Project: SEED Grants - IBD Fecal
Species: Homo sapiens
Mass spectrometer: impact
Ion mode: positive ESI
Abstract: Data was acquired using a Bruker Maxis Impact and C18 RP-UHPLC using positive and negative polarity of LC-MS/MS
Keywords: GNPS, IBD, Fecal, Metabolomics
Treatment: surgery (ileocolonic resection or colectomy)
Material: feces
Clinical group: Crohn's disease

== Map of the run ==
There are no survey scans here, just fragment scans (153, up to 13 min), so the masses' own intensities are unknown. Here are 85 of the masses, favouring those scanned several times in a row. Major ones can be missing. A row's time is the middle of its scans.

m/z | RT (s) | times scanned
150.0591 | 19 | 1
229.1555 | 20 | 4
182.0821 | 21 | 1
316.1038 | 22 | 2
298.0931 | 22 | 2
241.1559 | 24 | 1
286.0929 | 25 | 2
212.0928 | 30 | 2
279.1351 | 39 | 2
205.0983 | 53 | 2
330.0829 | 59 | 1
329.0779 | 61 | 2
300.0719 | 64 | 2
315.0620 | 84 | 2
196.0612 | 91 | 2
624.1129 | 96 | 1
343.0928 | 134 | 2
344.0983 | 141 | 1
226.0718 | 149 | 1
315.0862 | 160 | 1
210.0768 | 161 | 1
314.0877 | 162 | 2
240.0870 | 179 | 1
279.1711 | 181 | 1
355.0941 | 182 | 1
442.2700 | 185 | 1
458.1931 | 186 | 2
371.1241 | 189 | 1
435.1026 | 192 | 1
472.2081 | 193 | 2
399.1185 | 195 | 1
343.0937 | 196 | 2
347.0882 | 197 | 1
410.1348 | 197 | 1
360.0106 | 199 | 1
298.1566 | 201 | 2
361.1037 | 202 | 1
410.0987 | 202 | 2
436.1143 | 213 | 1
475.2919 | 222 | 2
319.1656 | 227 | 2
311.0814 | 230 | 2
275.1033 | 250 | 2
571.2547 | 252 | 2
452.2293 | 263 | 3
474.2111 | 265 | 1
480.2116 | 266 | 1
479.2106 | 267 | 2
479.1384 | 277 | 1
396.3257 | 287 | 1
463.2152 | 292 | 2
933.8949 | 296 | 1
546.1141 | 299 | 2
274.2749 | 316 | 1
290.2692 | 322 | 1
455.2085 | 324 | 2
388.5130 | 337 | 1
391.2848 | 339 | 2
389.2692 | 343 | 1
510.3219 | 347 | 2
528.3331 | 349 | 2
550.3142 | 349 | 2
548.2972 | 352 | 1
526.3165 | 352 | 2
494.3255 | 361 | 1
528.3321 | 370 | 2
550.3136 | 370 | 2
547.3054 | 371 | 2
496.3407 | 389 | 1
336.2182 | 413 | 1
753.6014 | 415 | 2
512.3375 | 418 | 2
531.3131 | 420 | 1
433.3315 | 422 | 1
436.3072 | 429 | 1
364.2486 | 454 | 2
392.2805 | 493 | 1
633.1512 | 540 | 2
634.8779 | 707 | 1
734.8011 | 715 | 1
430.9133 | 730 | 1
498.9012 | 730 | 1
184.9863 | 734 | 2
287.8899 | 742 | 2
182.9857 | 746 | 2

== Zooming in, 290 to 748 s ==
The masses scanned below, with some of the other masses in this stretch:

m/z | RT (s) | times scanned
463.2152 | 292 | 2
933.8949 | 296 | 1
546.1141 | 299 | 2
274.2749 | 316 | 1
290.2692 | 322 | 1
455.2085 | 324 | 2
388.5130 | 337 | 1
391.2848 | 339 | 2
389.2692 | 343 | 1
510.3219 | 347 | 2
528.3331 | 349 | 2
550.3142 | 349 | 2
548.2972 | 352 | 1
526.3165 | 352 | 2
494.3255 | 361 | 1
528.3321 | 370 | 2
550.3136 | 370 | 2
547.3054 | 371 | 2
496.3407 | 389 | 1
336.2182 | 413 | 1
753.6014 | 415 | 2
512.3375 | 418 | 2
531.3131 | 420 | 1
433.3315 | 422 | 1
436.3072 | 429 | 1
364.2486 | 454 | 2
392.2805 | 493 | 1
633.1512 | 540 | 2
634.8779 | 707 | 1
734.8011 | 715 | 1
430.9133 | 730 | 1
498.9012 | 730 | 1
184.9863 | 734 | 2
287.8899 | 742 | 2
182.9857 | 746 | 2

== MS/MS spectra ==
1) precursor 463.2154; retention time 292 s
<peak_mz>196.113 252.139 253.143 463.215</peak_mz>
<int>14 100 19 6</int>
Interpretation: C28H31ClN2O2, seen as [M+H]+; assigned to desmethyl loperamide, CNC(=O)C(CCN1CCC(O)(c2ccc(Cl)cc2)CC1)(c1ccccc1)c1ccccc1. Class: Benzene and substituted derivatives.
Peak formulas, by exact mass:
463.215: C28H32ClN2O2+ precursor
252.139: C17H18NO+ (*CCC(C(=O)NC)(c1ccccc1)c1ccccc1)
196.113: C14H14N+
Ranked candidates for C28H31ClN2O2 [M+H]+:
desmethyl loperamide, CNC(=O)C(CCN1CCC(O)(c2ccc(Cl)cc2)CC1)(c1ccccc1)c1ccccc1 (0.99)
not listed (0.01)

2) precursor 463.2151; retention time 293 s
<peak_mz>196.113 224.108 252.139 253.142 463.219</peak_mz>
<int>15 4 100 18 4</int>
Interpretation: C28H31ClN2O2, seen as [M+H]+; assigned to desmethyl loperamide, CNC(=O)C(CCN1CCC(O)(c2ccc(Cl)cc2)CC1)(c1ccccc1)c1ccccc1. Class: Benzene and substituted derivatives.
Peak formulas, by exact mass:
463.219: C28H32ClN2O2+ precursor
252.139: C17H18NO+ (*CCC(C(=O)NC)(c1ccccc1)c1ccccc1)
196.113: C14H14N+
Ranked candidates for C28H31ClN2O2 [M+H]+:
desmethyl loperamide, CNC(=O)C(CCN1CCC(O)(c2ccc(Cl)cc2)CC1)(c1ccccc1)c1ccccc1 (0.99)
not listed (0.01)

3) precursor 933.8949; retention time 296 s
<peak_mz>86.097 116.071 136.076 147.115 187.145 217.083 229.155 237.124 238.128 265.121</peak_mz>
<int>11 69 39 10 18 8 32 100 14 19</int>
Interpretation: Low-mass fragments fit 116.071 C5H10NO2+, 86.097 C5H12N+.

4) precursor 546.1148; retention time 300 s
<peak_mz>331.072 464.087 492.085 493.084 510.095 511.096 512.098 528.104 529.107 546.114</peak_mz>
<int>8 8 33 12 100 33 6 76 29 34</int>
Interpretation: Likely formula C27H19N3O10 ([M+H]+, ion C27H20N3O10+).
Peak formulas, by exact mass:
546.114: C27H20N3O10+ precursor
528.104: C27H18N3O9+
510.095: C27H16N3O8+
492.085: C27H14N3O7+
464.087: C26H14N3O6+
331.072: C19H11N2O4+
Ranked candidates for C27H19N3O10 [M+H]+:
O=C(O)c1cc(N=C2C=C(Nc3ccc(O)c(C(=O)O)c3)C(=Nc3ccc(O)c(C(=O)O)c3)C=C2O)ccc1O (0.17)
not listed (0.83)

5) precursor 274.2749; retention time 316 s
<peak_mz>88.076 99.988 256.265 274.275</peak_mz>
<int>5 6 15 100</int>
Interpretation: The ion is C16H36NO2+.
Peak formulas, by exact mass:
274.275: C16H36NO2+ precursor
256.265: C16H34NO+
88.076: C4H10NO+

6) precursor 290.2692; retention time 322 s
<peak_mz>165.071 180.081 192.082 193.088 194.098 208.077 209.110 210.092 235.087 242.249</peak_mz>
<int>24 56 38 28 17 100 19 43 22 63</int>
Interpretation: The ion is C16H36NO3+. A better scan would help confirm this. Much of the strong signal is not assigned to this ion.

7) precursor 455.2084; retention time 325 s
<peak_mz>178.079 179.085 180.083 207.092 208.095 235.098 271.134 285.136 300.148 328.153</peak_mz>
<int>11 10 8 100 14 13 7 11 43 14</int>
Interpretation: Formula candidates: C27H27N4O3+, score 0.09.

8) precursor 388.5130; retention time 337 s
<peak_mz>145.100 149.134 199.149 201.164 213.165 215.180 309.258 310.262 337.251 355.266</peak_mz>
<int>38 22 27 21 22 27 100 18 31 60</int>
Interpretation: Low-mass fragments fit 149.134 C11H17+.

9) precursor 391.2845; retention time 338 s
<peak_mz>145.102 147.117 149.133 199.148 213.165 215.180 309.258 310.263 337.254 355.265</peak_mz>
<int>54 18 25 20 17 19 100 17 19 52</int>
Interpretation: [M+H]+ of 12-Ketolithocholic acid (C24H38O4); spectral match. C(C)(CCC(=O)O)C1CCC2C3CCC4CC(O)CCC4(C)C3CC(=O)C12C. (Lipids and lipid-like molecules / Steroids and steroid derivatives).
Peak formulas, by exact mass:
355.265: C24H35O2+
337.254: C24H33O+
309.258: C23H33+
215.180: C16H23+
213.165: C16H21+
199.148: C15H19+
149.133: C11H17+
147.117: C11H15+
145.102: C11H13+

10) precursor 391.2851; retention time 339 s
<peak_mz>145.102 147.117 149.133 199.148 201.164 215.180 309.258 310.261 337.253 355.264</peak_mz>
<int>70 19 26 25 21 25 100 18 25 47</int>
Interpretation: Putatively 12-Ketolithocholic acid (C24H38O4, [M+H]+): CC(CCC(=O)O)C1CCC2C3CCC4CC(O)CCC4(C)C3CC(=O)C12C. Belongs to Steroids and steroid derivatives.
Peak formulas, by exact mass:
355.264: C24H35O2+
337.253: C24H33O+
309.258: C23H33+
215.180: C16H23+
201.164: C15H21+
199.148: C15H19+
149.133: C11H17+
147.117: C11H15+
145.102: C11H13+

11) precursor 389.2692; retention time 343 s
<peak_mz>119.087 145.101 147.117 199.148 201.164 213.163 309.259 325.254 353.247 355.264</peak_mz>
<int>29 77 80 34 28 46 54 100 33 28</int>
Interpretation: The ion is C24H37O4+. Class: Steroids and steroid derivatives.
Peak formulas, by exact mass:
353.247: C24H33O2+
325.254: C23H33O+
309.259: C23H33+
213.163: C16H21+
201.164: C15H21+
199.148: C15H19+
147.117: C11H15+
145.101: C11H13+
119.087: C9H11+

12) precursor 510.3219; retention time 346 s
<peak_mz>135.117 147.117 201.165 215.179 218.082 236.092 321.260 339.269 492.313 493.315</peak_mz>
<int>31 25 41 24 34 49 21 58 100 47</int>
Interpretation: Best ion formula, uncertain: C31H44NO5+.
Peak formulas, by exact mass:
492.313: C31H42NO4+
339.269: C24H35O+
321.260: C24H33+
236.092: C12H14NO4+
218.082: C12H12NO3+
215.179: C16H23+
201.165: C15H21+
147.117: C11H15+
135.117: C10H15+

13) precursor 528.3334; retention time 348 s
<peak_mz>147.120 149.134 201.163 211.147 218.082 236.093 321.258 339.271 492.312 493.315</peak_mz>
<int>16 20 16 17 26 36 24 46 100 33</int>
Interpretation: Likely formula C31H45NO6 ([M+H]+, ion C31H46NO6+). Class: Steroids and steroid derivatives.
Peak formulas, by exact mass:
492.312: C31H42NO4+
339.271: C24H35O+
321.258: C24H33+
236.093: C12H14NO4+
218.082: C12H12NO3+
211.147: C16H19+
149.134: C11H17+
Ranked candidates for C31H45NO6 [M+H]+:
CC(CCC(=O)Nc1ccc(O)c(C(=O)O)c1)C1CCC2C3CCC4CC(O)CCC4(C)C3CC(O)C12C (in silico) (0.18)
CC(CCC(=O)Nc1ccc(O)c(C(=O)O)c1)C1CCC2C3C(O)CC4CC(O)CCC4(C)C3CCC12C (0.06)
not listed (0.76)

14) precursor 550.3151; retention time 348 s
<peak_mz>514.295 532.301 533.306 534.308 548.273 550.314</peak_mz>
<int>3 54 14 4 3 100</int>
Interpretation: Comes out with scan 13, and together they fit one molecule, C31H45NO6, as [M+H]+ there and [M+Na]+ here. So this ion is probably C31H45NNaO6+.
Peak formulas, by exact mass:
550.314: C31H45NNaO6+ precursor
532.301: C31H43NNaO5+
Ranked candidates for C31H45NO6 [M+Na]+:
CC(CCC(=O)Nc1ccc(O)c(C(=O)O)c1)C1CCC2C3CCC4CC(O)CCC4(C)C3CC(O)C12C (in silico) (0.14)
not listed (0.86)

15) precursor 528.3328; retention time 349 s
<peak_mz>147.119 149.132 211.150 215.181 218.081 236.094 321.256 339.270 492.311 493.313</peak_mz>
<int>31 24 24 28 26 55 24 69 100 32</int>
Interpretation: Likely formula C31H45NO6 ([M+H]+, ion C31H46NO6+). Class: Steroids and steroid derivatives.
Peak formulas, by exact mass:
492.311: C31H42NO4+
339.270: C24H35O+
321.256: C24H33+
236.094: C12H14NO4+
218.081: C12H12NO3+
215.181: C16H23+
211.150: C16H19+
149.132: C11H17+
147.119: C11H15+
Ranked candidates for C31H45NO6 [M+H]+:
CC(CCC(=O)Nc1ccc(O)c(C(=O)O)c1)C1CCC2C3CCC4CC(O)CCC4(C)C3CC(O)C12C (in silico) (0.18)
CC(CCC(=O)Nc1ccc(O)c(C(=O)O)c1)C1CCC2C3C(O)CC4CC(O)CCC4(C)C3CCC12C (0.06)
not listed (0.76)

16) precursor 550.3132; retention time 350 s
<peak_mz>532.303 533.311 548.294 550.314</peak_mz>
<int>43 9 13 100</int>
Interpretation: Elutes with scan 13, and together they fit one molecule, C31H45NO6, as [M+H]+ there and [M+Na]+ here. That would make the ion C31H45NNaO6+.
Peak formulas, by exact mass:
550.314: C31H45NNaO6+ precursor
532.303: C31H43NNaO5+
Ranked candidates for C31H45NO6 [M+Na]+:
CC(CCC(=O)Nc1ccc(O)c(C(=O)O)c1)C1CCC2C3CCC4CC(O)CCC4(C)C3CC(O)C12C (in silico) (0.14)
CC(CCC(=O)Nc1ccc(O)c(C(=O)O)c1)C1CCC2C3C(O)CC4CC(O)CCC4(C)C3CCC12C (0.10)
not listed (0.76)

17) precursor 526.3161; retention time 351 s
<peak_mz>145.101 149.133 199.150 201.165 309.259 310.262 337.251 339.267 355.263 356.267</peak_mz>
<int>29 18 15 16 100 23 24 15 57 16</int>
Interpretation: Best ion formula, uncertain: C31H44NO6+. This ion alone may not settle the call.
Peak formulas, by exact mass:
355.263: C24H35O2+
339.267: C24H35O+
309.259: C23H33+
201.165: C15H21+
199.150: C15H19+
149.133: C11H17+
145.101: C11H13+

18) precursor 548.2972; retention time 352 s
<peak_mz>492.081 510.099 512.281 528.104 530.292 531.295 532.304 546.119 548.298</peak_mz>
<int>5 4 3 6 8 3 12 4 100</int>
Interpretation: Neutral losses: H2O to 530.292, 2 H2O to 512.281.

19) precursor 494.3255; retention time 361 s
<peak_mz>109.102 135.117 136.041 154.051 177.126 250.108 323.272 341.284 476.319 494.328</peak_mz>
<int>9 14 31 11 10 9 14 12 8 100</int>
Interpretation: Likely formula C31H45NO5 ([M+H-H2O]+, ion C31H44NO4+). A better scan would help confirm this.
Peak formulas, by exact mass:
494.328: C31H44NO4+ precursor
476.319: C31H42NO3+
341.284: C24H37O+
323.272: C24H35+
250.108: C13H16NO4+
154.051: C7H8NO3+
136.041: C7H6NO2+
135.117: C10H15+
109.102: C8H13+
Ranked candidates for C31H45NO5 [M+H-H2O]+:
CC(CCC(=O)Nc1ccc(O)c(C(=O)O)c1)C1CCC2C3CCC4CC(O)CCC4(C)C3CCC12C (in silico) (0.09)
CC(CCC(=O)O)C1CCC2C3CCC4CC(Nc5c(O)cccc5C(=O)O)CCC4(C)C3CCC12C (0.05)
not listed (0.86)

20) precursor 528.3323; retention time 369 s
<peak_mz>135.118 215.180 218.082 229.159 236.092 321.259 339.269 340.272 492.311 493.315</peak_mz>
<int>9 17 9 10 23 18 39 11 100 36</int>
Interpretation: Likely formula C31H45NO6 ([M+H]+, ion C31H46NO6+). Class: Steroids and steroid derivatives.
Peak formulas, by exact mass:
492.311: C31H42NO4+
339.269: C24H35O+
321.259: C24H33+
236.092: C12H14NO4+
229.159: C16H21O+
218.082: C12H12NO3+
215.180: C16H23+
135.118: C10H15+
Ranked candidates for C31H45NO6 [M+H]+:
CC(CCC(=O)Nc1ccc(O)c(C(=O)O)c1)C1CCC2C3CCC4CC(O)CCC4(C)C3CC(O)C12C (in silico) (0.18)
CC(CCC(=O)Nc1ccc(O)c(C(=O)O)c1)C1CCC2C3C(O)CC4CC(O)CCC4(C)C3CCC12C (0.06)
not listed (0.76)

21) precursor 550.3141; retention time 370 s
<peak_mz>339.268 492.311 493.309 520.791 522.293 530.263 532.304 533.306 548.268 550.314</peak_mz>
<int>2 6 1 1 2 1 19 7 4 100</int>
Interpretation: Elutes with scan 20, and together they fit one molecule, C31H45NO6, as [M+H]+ there and [M+Na]+ here. That would make the ion C31H45NNaO6+.
Peak formulas, by exact mass:
550.314: C31H45NNaO6+ precursor
532.304: C31H43NNaO5+
Ranked candidates for C31H45NO6 [M+Na]+:
CC(CCC(=O)Nc1ccc(O)c(C(=O)O)c1)C1CCC2C3CCC4CC(O)CCC4(C)C3CC(O)C12C (in silico) (0.15)
CC(CCC(=O)Nc1ccc(O)c(C(=O)O)c1)C1CCC2C3C(O)CC4CC(O)CCC4(C)C3CCC12C (0.05)
not listed (0.80)

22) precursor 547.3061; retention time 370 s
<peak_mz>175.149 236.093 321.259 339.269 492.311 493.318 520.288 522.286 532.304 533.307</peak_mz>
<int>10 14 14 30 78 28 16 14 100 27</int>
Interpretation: No confident match or formula.

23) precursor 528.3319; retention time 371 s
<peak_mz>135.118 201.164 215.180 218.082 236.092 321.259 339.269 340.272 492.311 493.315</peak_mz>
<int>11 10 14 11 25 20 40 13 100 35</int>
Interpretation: Likely formula C31H45NO6 ([M+H]+, ion C31H46NO6+). Class: Steroids and steroid derivatives.
Peak formulas, by exact mass:
492.311: C31H42NO4+
339.269: C24H35O+
321.259: C24H33+
236.092: C12H14NO4+
218.082: C12H12NO3+
215.180: C16H23+
201.164: C15H21+
135.118: C10H15+
Ranked candidates for C31H45NO6 [M+H]+:
CC(CCC(=O)Nc1ccc(O)c(C(=O)O)c1)C1CCC2C3CCC4CC(O)CCC4(C)C3CC(O)C12C (in silico) (0.18)
CC(CCC(=O)Nc1ccc(O)c(C(=O)O)c1)C1CCC2C3C(O)CC4CC(O)CCC4(C)C3CCC12C (0.06)
not listed (0.76)

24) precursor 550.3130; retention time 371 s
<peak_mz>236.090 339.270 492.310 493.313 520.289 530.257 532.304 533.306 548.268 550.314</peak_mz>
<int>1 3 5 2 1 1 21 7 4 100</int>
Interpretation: Elutes with scan 20, and together they fit one molecule, C31H45NO6, as [M+H]+ there and [M+Na]+ here. That would make the ion C31H45NNaO6+.
Peak formulas, by exact mass:
550.314: C31H45NNaO6+ precursor
532.304: C31H43NNaO5+
236.090: C10H15NNaO4+
Ranked candidates for C31H45NO6 [M+Na]+:
CC(CCC(=O)Nc1ccc(O)c(C(=O)O)c1)C1CCC2C3CCC4CC(O)CCC4(C)C3CC(O)C12C (in silico) (0.15)
CC(CCC(=O)Nc1ccc(O)c(C(=O)O)c1)C1CCC2C3C(O)CC4CC(O)CCC4(C)C3CCC12C (0.05)
not listed (0.80)

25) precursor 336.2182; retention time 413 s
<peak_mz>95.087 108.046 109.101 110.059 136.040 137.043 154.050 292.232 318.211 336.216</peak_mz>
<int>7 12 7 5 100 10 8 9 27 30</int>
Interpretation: Likely 5-(dodecanoylamino)-2-hydroxybenzoic acid, CCCCCCCCCCCC(=O)Nc1ccc(O)c(C(=O)O)c1 or a close isomer (C19H29NO4, [M+H]+). Class: Benzene and substituted derivatives.
Peak formulas, by exact mass:
336.216: C19H30NO4+ precursor
154.050: C7H8NO3+
136.040: C7H6NO2+
109.101: C8H13+
108.046: C6H6NO+
95.087: C7H11+

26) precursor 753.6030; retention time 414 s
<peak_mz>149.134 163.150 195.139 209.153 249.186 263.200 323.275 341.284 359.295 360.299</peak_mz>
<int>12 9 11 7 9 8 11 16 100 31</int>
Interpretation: The ion is C48H81O6+. Class: Steroids and steroid derivatives.
Peak formulas, by exact mass:
359.295: C24H39O2+
341.284: C24H37O+
323.275: C24H35+
263.200: C17H27O2+
249.186: C16H25O2+
209.153: C13H21O2+
195.139: C12H19O2+
163.150: C12H19+
149.134: C11H17+

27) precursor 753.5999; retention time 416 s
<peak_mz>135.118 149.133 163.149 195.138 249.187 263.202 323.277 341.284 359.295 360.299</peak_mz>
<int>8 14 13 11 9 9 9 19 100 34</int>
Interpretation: The ion is C48H81O6+. Class: Steroids and steroid derivatives.
Peak formulas, by exact mass:
359.295: C24H39O2+
341.284: C24H37O+
323.277: C24H35+
263.202: C17H27O2+
249.187: C16H25O2+
195.138: C12H19O2+
163.149: C12H19+
149.133: C11H17+
135.118: C10H15+

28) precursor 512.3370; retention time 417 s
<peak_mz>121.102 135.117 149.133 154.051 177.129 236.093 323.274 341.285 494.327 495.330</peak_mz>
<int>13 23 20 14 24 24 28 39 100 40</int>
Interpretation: Likely formula C31H45NO5 ([M+H]+, ion C31H46NO5+). Class: Steroids and steroid derivatives.
Peak formulas, by exact mass:
494.327: C31H44NO4+
341.285: C24H37O+
323.274: C24H35+
236.093: C12H14NO4+
177.129: C12H17O+
154.051: C7H8NO3+
149.133: C11H17+
135.117: C10H15+
121.102: C9H13+
Ranked candidates for C31H45NO5 [M+H]+:
CC(CCC(=O)Nc1ccc(O)c(C(=O)O)c1)C1CCC2C3CCC4CC(O)CCC4(C)C3CCC12C (in silico) (0.20)
CC(CCC(=O)Nc1ccc(O)c(C(=O)O)c1)C1CCC2C3C(O)CC4CCCCC4(C)C3CCC12C (0.05)
not listed (0.75)

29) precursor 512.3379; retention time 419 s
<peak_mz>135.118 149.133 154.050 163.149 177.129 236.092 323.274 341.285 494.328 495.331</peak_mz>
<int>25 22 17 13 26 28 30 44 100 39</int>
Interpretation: Likely formula C31H45NO5 ([M+H]+, ion C31H46NO5+). Class: Steroids and steroid derivatives.
Peak formulas, by exact mass:
494.328: C31H44NO4+
341.285: C24H37O+
323.274: C24H35+
236.092: C12H14NO4+
177.129: C12H17O+
163.149: C12H19+
154.050: C7H8NO3+
149.133: C11H17+
135.118: C10H15+
Ranked candidates for C31H45NO5 [M+H]+:
CC(CCC(=O)Nc1ccc(O)c(C(=O)O)c1)C1CCC2C3CCC4CC(O)CCC4(C)C3CCC12C (in silico) (0.20)
CC(CCC(=O)Nc1ccc(O)c(C(=O)O)c1)C1CCC2C3C(O)CC4CCCCC4(C)C3CCC12C (0.05)
not listed (0.75)

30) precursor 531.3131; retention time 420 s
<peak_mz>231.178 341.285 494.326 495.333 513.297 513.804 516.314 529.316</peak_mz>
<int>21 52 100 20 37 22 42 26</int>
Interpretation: Best ion formula, uncertain: C26H47N2O7S+. A better scan would help confirm this. Much of the strong signal is not assigned to this ion.

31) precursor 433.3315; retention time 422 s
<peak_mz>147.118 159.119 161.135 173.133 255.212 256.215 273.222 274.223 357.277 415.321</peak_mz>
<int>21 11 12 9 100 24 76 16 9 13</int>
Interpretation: [M+H]+ of C27H44O4; a weak lead is Barbourgenin, CC1C2C(CC3C4CCC5CC(O)CCC5(C)C4CCC32C)OC12CCC(CO)CO2 or something close to it.
Peak formulas, by exact mass:
415.321: C27H43O3+
273.222: C19H29O+
255.212: C19H27+
173.133: C13H17+
161.135: C12H17+
159.119: C12H15+
147.118: C11H15+

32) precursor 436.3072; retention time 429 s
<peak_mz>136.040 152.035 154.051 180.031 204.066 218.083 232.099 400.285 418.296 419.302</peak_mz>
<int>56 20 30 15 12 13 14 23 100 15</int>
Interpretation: The ion is C25H42NO5+. Class: Benzene and substituted derivatives.
Peak formulas, by exact mass:
418.296: C25H40NO4+
400.285: C25H38NO3+
232.099: C13H14NO3+
218.083: C12H12NO3+
204.066: C11H10NO3+
180.031: C8H6NO4+
154.051: C7H8NO3+
152.035: C7H6NO3+
136.040: C7H6NO2+

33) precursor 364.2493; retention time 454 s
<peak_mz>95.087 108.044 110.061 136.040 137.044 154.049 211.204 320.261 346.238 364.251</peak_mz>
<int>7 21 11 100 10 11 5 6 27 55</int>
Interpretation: Likely 2-hydroxy-5-(tetradecanoylamino)benzoic acid, CCCCCCCCCCCCCC(=O)Nc1ccc(O)c(C(=O)O)c1 or a close isomer (C21H33NO4, [M+H]+). Class: Benzene and substituted derivatives.
Peak formulas, by exact mass:
364.251: C21H34NO4+ precursor
346.238: C21H32NO3+
320.261: C20H34NO2+
154.049: C7H8NO3+
136.040: C7H6NO2+
110.061: C6H8NO+
108.044: C6H6NO+
95.087: C7H11+

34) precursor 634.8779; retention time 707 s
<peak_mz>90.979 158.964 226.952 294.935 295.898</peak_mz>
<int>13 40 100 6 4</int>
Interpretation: Reads as salt cluster ion.

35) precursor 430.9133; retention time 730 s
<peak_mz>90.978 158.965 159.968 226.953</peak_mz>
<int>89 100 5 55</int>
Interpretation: Reads as salt cluster ion.

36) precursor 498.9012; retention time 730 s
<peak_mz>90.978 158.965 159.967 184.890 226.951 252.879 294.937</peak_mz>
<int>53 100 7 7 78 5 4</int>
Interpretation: Reads as salt cluster ion.

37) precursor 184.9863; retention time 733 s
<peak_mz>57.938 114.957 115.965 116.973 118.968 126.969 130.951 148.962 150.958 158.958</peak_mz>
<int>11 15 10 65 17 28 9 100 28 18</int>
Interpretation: Reads as inorganic or metal-containing ion.

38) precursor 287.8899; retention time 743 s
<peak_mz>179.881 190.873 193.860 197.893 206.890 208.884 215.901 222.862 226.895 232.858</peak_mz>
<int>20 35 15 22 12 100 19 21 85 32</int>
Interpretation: Reads as inorganic or metal-containing ion.

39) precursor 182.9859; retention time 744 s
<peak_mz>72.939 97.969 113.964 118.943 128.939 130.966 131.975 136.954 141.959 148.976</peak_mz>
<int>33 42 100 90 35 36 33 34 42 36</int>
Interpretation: Reads as inorganic or metal-containing ion.

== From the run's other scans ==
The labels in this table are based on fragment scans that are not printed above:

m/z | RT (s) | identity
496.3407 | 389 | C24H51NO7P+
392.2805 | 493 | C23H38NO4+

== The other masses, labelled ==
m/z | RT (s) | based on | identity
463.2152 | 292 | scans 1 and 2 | desmethyl loperamide, C28H31ClN2O2 [M+H]+
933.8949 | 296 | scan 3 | unknown
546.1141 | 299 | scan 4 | probably C27H19N3O10 [M+H]+
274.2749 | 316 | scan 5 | C16H36NO2+
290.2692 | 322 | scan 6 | probably C16H36NO3+ (the spectrum may be mixed)
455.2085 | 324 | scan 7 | unknown
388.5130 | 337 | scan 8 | unknown
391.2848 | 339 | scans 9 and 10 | putatively 12-Ketolithocholic acid, C24H38O4 [M+H]+
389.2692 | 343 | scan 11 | C24H37O4+
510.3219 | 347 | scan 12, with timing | probably [M+H-H2O]+ of the molecule that gives 528.3331 (C31H45NO6)
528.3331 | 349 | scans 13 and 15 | probably C31H45NO6 [M+H]+
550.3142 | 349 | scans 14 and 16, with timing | probably [M+Na]+ of the molecule that gives 528.3331 (C31H45NO6)
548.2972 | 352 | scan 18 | unknown
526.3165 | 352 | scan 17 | tentatively C31H44NO6+
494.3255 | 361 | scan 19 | probably C31H45NO5 [M+H-H2O]+
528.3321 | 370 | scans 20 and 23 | probably C31H45NO6 [M+H]+
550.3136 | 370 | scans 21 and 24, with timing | probably [M+Na]+ of the molecule that gives 528.3321 (C31H45NO6)
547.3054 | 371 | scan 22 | unknown
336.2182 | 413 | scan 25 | likely 5-(dodecanoylamino)-2-hydroxybenzoic acid or an isomer, C19H29NO4 [M+H]+
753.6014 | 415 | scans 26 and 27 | C48H81O6+
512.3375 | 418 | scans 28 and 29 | probably C31H45NO5 [M+H]+
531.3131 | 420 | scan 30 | tentatively C26H47N2O7S+ (the spectrum may be mixed)
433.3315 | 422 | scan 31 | tentatively Barbourgenin or an isomer, C27H44O4 [M+H]+
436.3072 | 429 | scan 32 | C25H42NO5+
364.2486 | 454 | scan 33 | likely 2-hydroxy-5-(tetradecanoylamino)benzoic acid or an isomer, C21H33NO4 [M+H]+
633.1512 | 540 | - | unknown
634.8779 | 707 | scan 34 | probably a salt cluster ion
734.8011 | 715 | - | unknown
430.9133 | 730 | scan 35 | probably a salt cluster ion
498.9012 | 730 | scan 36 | probably a salt cluster ion
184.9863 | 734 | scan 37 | probably an inorganic or metal-containing ion
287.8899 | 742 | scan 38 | probably an inorganic or metal-containing ion
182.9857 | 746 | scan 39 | probably an inorganic or metal-containing ion

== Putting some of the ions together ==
- At 349 s, 3 masses probably come from one molecule, C31H45NO6: 528.3331 [M+H]+, 550.3142 [M+Na]+ and 510.3219 [M+H-H2O]+.
- At 370 s, 2 masses probably come from one molecule, C31H45NO6: 528.3321 [M+H]+ and 550.3136 [M+Na]+.